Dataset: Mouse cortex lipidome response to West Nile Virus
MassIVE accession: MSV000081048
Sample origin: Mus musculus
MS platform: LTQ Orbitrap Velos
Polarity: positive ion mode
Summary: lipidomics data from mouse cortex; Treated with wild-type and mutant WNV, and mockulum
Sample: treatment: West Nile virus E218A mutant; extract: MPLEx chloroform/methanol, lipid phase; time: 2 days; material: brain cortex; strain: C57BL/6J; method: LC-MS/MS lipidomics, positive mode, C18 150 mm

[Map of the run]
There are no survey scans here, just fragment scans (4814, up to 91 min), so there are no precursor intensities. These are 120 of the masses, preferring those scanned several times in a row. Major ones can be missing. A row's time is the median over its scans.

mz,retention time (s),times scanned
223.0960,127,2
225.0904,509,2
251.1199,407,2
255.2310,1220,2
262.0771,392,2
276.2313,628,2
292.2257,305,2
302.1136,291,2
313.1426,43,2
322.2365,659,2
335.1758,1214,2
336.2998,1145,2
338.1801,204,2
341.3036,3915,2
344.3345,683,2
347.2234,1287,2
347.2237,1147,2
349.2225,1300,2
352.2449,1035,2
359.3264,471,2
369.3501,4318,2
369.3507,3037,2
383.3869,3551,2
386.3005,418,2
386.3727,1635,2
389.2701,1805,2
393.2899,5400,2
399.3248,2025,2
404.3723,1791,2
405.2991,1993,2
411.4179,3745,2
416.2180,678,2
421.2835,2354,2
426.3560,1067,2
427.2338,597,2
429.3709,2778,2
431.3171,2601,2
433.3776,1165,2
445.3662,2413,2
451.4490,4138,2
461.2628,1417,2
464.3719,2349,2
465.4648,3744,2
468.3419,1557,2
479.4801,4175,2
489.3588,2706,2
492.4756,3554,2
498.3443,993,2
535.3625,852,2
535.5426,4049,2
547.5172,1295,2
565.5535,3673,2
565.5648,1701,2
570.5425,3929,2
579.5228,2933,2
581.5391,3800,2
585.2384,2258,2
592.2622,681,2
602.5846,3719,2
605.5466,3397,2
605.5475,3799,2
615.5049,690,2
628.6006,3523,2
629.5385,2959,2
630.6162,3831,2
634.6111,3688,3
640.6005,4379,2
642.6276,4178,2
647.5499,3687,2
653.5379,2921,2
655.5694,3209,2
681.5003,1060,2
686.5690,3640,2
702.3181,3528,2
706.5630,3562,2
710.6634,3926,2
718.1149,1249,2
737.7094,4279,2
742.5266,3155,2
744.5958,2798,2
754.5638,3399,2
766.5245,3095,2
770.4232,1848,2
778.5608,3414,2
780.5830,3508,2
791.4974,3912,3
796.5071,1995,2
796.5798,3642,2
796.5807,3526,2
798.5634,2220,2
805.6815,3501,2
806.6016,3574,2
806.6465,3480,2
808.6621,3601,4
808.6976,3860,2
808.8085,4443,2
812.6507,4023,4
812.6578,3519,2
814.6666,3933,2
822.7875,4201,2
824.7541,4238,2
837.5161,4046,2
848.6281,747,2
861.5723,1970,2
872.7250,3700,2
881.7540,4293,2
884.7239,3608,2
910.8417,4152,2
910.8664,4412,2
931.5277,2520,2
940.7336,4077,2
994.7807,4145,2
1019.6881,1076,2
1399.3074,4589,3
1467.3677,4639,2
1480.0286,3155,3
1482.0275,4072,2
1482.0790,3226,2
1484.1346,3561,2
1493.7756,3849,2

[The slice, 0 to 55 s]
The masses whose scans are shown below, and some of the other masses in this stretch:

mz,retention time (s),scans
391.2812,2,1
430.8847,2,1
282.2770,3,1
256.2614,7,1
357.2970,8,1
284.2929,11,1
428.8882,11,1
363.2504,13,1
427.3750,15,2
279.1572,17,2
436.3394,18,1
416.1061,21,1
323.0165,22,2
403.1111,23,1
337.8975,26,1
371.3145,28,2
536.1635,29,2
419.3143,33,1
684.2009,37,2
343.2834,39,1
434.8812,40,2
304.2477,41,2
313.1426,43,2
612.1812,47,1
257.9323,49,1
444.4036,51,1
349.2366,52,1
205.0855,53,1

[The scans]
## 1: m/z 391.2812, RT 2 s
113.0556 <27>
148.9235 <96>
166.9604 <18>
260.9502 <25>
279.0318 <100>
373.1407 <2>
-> Best ion formula, uncertain: C24H39O4+. A better scan would help confirm this. Much of the strong signal is not assigned to this ion.

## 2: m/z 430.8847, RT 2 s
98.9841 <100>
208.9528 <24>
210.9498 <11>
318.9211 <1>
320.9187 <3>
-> Reads as inorganic or metal-containing ion.

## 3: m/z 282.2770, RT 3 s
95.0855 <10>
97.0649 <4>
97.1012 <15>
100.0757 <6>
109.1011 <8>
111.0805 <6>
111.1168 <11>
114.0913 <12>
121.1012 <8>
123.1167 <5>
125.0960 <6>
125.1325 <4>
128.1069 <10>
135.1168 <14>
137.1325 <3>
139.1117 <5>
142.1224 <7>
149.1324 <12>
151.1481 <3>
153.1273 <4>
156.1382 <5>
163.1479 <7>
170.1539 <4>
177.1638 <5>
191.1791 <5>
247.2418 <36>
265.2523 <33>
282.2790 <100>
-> Tentatively the lipid FA 18:1 amide (C18H35NO, [M+H]+).
Peak assignments:
95.0855 C7H11+ (C11H25NO lost)
97.0649 C6H9O+ (C12H27N lost)
97.1012 C7H13+ (C11H23NO lost)
100.0757 C5H10NO+ (C13H26 lost)
109.1011 C8H13+ (C10H23NO lost)
111.0805 C7H11O+ (C11H25N lost)
111.1168 C8H15+ (C10H21NO lost)
114.0913 C6H12NO+ (C12H24 lost)
121.1012 C9H13+
123.1167 C9H15+ (C9H21NO lost)
125.0960 C8H13O+ (C10H23N lost)
125.1325 C9H17+ (C9H19NO lost)
128.1069 C7H14NO+ (C11H22 lost)
135.1168 C10H15+
137.1325 C10H17+ (C8H19NO lost)
139.1117 C9H15O+ (C9H21N lost)
142.1224 C8H16NO+ (C10H20 lost)
149.1324 C11H17+
151.1481 C11H19+ (C7H17NO lost)
153.1273 C10H17O+ (C8H19N lost)
156.1382 C9H18NO+ (C9H18 lost)
170.1539 C10H20NO+ (C8H16 lost)
247.2418 C18H31+ (H2O + NH3 lost)
265.2523 C18H33O+ (NH3 lost)
282.2790 C18H36NO+ precursor

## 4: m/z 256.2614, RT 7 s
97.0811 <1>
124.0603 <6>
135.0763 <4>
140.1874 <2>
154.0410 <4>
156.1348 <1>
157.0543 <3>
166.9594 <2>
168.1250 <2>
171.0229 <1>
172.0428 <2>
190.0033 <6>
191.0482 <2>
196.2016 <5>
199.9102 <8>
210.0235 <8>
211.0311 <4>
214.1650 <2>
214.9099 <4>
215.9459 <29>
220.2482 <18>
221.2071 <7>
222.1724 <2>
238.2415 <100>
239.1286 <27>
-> Best ion formula, uncertain: C16H34NO+. A better scan would help confirm this. Much of the strong signal is not assigned to this ion.

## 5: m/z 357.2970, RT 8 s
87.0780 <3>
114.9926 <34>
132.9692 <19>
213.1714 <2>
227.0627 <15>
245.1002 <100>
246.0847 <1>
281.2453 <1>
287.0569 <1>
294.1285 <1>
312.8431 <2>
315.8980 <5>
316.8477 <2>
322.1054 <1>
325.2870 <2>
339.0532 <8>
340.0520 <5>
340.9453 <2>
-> Best ion formula, uncertain: C21H41O4+. A better scan would help confirm this. Much of the strong signal is not assigned to this ion.

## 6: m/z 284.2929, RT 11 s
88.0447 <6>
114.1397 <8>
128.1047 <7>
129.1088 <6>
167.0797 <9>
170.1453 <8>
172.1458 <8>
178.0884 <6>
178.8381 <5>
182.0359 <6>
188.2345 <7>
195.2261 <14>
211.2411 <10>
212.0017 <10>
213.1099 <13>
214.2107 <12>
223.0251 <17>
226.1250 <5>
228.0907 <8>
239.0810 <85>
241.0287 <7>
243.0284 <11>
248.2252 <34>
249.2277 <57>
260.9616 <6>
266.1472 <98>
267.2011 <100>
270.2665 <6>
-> Best ion formula, uncertain: C18H38NO+. Much of the strong signal is not assigned to this ion.

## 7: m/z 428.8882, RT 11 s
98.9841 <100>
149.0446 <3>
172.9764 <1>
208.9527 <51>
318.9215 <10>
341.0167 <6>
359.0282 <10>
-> Likely Tris(1,3-dichloro-2-propyl) phosphate, O=P(OC(CCl)CCl)(OC(CCl)CCl)OC(CCl)CCl or a close isomer (C9H15Cl6O4P, [M+H]+). Class: Organic phosphoric acids and derivatives.
Ranked candidates for C9H15Cl6O4P [M+H]+:
Tris(1,3-dichloro-2-propyl) phosphate, O=P(OC(CCl)CCl)(OC(CCl)CCl)OC(CCl)CCl: 40%
other: 60%
Peak assignments:
208.9527 C3H8Cl2O4P+

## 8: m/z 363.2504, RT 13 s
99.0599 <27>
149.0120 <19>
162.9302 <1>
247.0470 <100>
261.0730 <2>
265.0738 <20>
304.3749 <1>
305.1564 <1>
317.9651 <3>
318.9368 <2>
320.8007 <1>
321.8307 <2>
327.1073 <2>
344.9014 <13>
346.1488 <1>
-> Best ion formula, uncertain: C22H35O4+. A better scan would help confirm this. Much of the strong signal is not assigned to this ion.

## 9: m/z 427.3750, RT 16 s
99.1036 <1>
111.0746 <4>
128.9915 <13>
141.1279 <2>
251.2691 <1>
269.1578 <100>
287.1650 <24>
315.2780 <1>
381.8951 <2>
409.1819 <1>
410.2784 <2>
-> Composition C26H51O4+; not identified further. A better scan would help confirm this. Much of the strong signal is not assigned to this ion.

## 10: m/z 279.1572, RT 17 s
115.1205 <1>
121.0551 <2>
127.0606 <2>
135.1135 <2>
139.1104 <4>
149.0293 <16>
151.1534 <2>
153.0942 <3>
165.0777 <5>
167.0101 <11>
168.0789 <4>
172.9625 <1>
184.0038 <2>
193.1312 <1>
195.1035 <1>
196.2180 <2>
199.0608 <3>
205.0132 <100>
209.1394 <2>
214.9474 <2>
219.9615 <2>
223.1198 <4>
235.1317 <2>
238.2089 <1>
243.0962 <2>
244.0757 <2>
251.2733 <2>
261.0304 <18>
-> Best ion formula, uncertain: C16H23O4+. A better scan would help confirm this. Much of the strong signal is not assigned to this ion.

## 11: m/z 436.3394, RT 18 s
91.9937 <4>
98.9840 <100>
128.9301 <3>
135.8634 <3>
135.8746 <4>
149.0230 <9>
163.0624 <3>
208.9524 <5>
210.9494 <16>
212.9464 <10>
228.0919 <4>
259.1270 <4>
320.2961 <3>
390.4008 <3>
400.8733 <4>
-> Best ion formula, uncertain: C26H46NO4+. A better scan would help confirm this. Much of the strong signal is not assigned to this ion.

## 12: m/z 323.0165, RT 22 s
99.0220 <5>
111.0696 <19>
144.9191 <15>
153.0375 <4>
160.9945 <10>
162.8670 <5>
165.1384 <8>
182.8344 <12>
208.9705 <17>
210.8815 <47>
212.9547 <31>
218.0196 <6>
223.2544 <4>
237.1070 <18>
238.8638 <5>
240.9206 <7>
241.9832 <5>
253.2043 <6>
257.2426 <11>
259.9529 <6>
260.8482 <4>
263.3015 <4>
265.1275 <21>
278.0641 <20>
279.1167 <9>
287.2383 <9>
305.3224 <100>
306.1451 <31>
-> Reads as inorganic or metal-containing ion. A better scan would help confirm this.

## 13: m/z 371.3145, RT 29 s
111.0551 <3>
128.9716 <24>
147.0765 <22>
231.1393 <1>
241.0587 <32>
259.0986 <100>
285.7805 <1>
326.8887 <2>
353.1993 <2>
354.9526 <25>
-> Composition C22H43O4+; not identified further. A better scan would help confirm this. Much of the strong signal is not assigned to this ion.

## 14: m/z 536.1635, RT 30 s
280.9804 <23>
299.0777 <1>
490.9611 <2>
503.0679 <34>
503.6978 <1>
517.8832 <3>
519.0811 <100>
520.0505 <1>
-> Reads as siloxane background ion. A better scan would help confirm this.

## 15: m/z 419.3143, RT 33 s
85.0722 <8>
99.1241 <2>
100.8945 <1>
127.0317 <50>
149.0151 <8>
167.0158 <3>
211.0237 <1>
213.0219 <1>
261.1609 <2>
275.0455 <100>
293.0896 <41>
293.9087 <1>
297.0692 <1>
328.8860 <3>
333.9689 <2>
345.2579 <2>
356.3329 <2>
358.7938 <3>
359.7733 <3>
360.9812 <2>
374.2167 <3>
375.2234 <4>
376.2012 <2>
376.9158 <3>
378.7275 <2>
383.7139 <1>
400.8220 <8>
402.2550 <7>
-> Best ion formula, uncertain: C26H43O4+. A better scan would help confirm this. Much of the strong signal is not assigned to this ion.

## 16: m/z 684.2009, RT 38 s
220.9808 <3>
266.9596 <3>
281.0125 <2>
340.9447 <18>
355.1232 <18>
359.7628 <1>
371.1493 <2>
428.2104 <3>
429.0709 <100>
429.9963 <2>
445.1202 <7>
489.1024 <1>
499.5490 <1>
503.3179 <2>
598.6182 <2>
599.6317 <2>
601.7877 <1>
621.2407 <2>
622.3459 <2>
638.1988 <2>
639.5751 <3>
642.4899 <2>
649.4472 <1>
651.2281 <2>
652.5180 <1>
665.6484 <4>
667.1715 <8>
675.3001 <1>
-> Reads as siloxane background ion. A better scan would help confirm this.

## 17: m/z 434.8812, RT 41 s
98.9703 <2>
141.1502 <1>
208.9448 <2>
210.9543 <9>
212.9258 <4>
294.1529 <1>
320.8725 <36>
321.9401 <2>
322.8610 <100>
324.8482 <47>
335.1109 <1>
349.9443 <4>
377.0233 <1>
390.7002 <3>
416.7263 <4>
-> Reads as inorganic or metal-containing ion. A better scan would help confirm this.

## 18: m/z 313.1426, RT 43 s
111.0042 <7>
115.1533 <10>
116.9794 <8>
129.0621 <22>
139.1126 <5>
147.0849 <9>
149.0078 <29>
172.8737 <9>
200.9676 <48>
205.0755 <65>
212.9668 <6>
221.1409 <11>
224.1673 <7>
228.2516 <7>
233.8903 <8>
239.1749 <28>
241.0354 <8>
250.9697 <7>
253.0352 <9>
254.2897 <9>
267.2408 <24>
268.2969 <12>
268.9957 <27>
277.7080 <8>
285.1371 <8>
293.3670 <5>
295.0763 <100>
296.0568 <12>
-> Best ion formula, uncertain: C19H21O4+. A better scan would help confirm this. Much of the strong signal is not assigned to this ion.

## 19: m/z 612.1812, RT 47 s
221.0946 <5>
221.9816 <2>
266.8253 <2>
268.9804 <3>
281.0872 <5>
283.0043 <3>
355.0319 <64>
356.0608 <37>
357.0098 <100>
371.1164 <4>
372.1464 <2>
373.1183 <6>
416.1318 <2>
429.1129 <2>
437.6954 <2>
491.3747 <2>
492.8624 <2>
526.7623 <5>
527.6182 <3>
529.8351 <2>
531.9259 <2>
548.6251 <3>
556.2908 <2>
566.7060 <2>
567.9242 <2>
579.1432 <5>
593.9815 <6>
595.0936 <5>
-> Reads as siloxane background ion. A better scan would help confirm this.

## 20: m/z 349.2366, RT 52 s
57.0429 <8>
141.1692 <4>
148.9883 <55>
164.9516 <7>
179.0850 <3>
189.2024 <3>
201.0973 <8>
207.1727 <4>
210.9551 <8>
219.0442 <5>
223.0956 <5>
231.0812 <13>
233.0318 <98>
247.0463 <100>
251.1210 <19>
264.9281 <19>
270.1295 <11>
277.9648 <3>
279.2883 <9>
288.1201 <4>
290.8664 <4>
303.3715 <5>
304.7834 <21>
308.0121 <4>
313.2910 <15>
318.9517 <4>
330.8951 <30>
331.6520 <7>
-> Best ion formula, uncertain: C21H33O4+. A better scan would help confirm this. Much of the strong signal is not assigned to this ion.

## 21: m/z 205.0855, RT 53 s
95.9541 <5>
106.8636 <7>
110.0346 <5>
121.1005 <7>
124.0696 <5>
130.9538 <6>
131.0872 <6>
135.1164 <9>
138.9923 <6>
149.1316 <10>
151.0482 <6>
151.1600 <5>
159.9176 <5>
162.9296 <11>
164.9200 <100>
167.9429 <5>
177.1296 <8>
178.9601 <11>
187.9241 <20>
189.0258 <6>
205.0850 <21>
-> Reads as inorganic or metal-containing ion.

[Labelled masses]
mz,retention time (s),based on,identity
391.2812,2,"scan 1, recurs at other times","tentatively C24H39O4+ (the spectrum may be mixed) (perhaps background, or a peak's tail)"
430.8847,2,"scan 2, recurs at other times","probably an inorganic or metal-containing ion (perhaps background, or a peak's tail)"
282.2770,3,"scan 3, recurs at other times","tentatively FA 18:1 amide, C18H35NO [M+H]+, usually a lab contaminant (perhaps background, or a peak's tail)"
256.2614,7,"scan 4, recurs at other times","tentatively C16H34NO+ (the spectrum may be mixed) (perhaps background, or a peak's tail)"
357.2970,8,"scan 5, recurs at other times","tentatively C21H41O4+ (the spectrum may be mixed) (perhaps background, or a peak's tail)"
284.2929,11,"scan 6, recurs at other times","tentatively C18H38NO+ (the spectrum may be mixed) (perhaps background, or a peak's tail)"
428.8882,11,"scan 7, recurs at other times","likely Tris(1,3-dichloro-2-propyl) phosphate or an isomer, C9H15Cl6O4P [M+H]+, usually a lab contaminant (perhaps background, or a peak's tail)"
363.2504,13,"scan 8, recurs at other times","tentatively C22H35O4+ (the spectrum may be mixed) (perhaps background, or a peak's tail)"
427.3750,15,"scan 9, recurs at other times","probably C26H51O4+ (the spectrum may be mixed) (perhaps background, or a peak's tail)"
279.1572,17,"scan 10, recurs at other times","tentatively C16H23O4+ (the spectrum may be mixed) (perhaps background, or a peak's tail)"
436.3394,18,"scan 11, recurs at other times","tentatively C26H46NO4+ (the spectrum may be mixed) (perhaps background, or a peak's tail)"
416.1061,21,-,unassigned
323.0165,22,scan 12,probably an inorganic or metal-containing ion
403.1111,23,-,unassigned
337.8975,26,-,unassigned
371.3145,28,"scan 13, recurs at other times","probably C22H43O4+ (the spectrum may be mixed) (perhaps background, or a peak's tail)"
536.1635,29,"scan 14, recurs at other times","probably a siloxane background ion (perhaps background, or a peak's tail)"
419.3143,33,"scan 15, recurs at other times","tentatively C26H43O4+ (the spectrum may be mixed) (perhaps background, or a peak's tail)"
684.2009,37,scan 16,probably a siloxane background ion
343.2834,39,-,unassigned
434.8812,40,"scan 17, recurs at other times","probably an inorganic or metal-containing ion (perhaps background, or a peak's tail)"
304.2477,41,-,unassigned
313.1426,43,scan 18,tentatively C19H21O4+ (the spectrum may be mixed)
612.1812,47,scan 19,probably a siloxane background ion
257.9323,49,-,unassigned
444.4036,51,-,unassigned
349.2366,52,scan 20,tentatively C21H33O4+ (the spectrum may be mixed)
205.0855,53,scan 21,probably an inorganic or metal-containing ion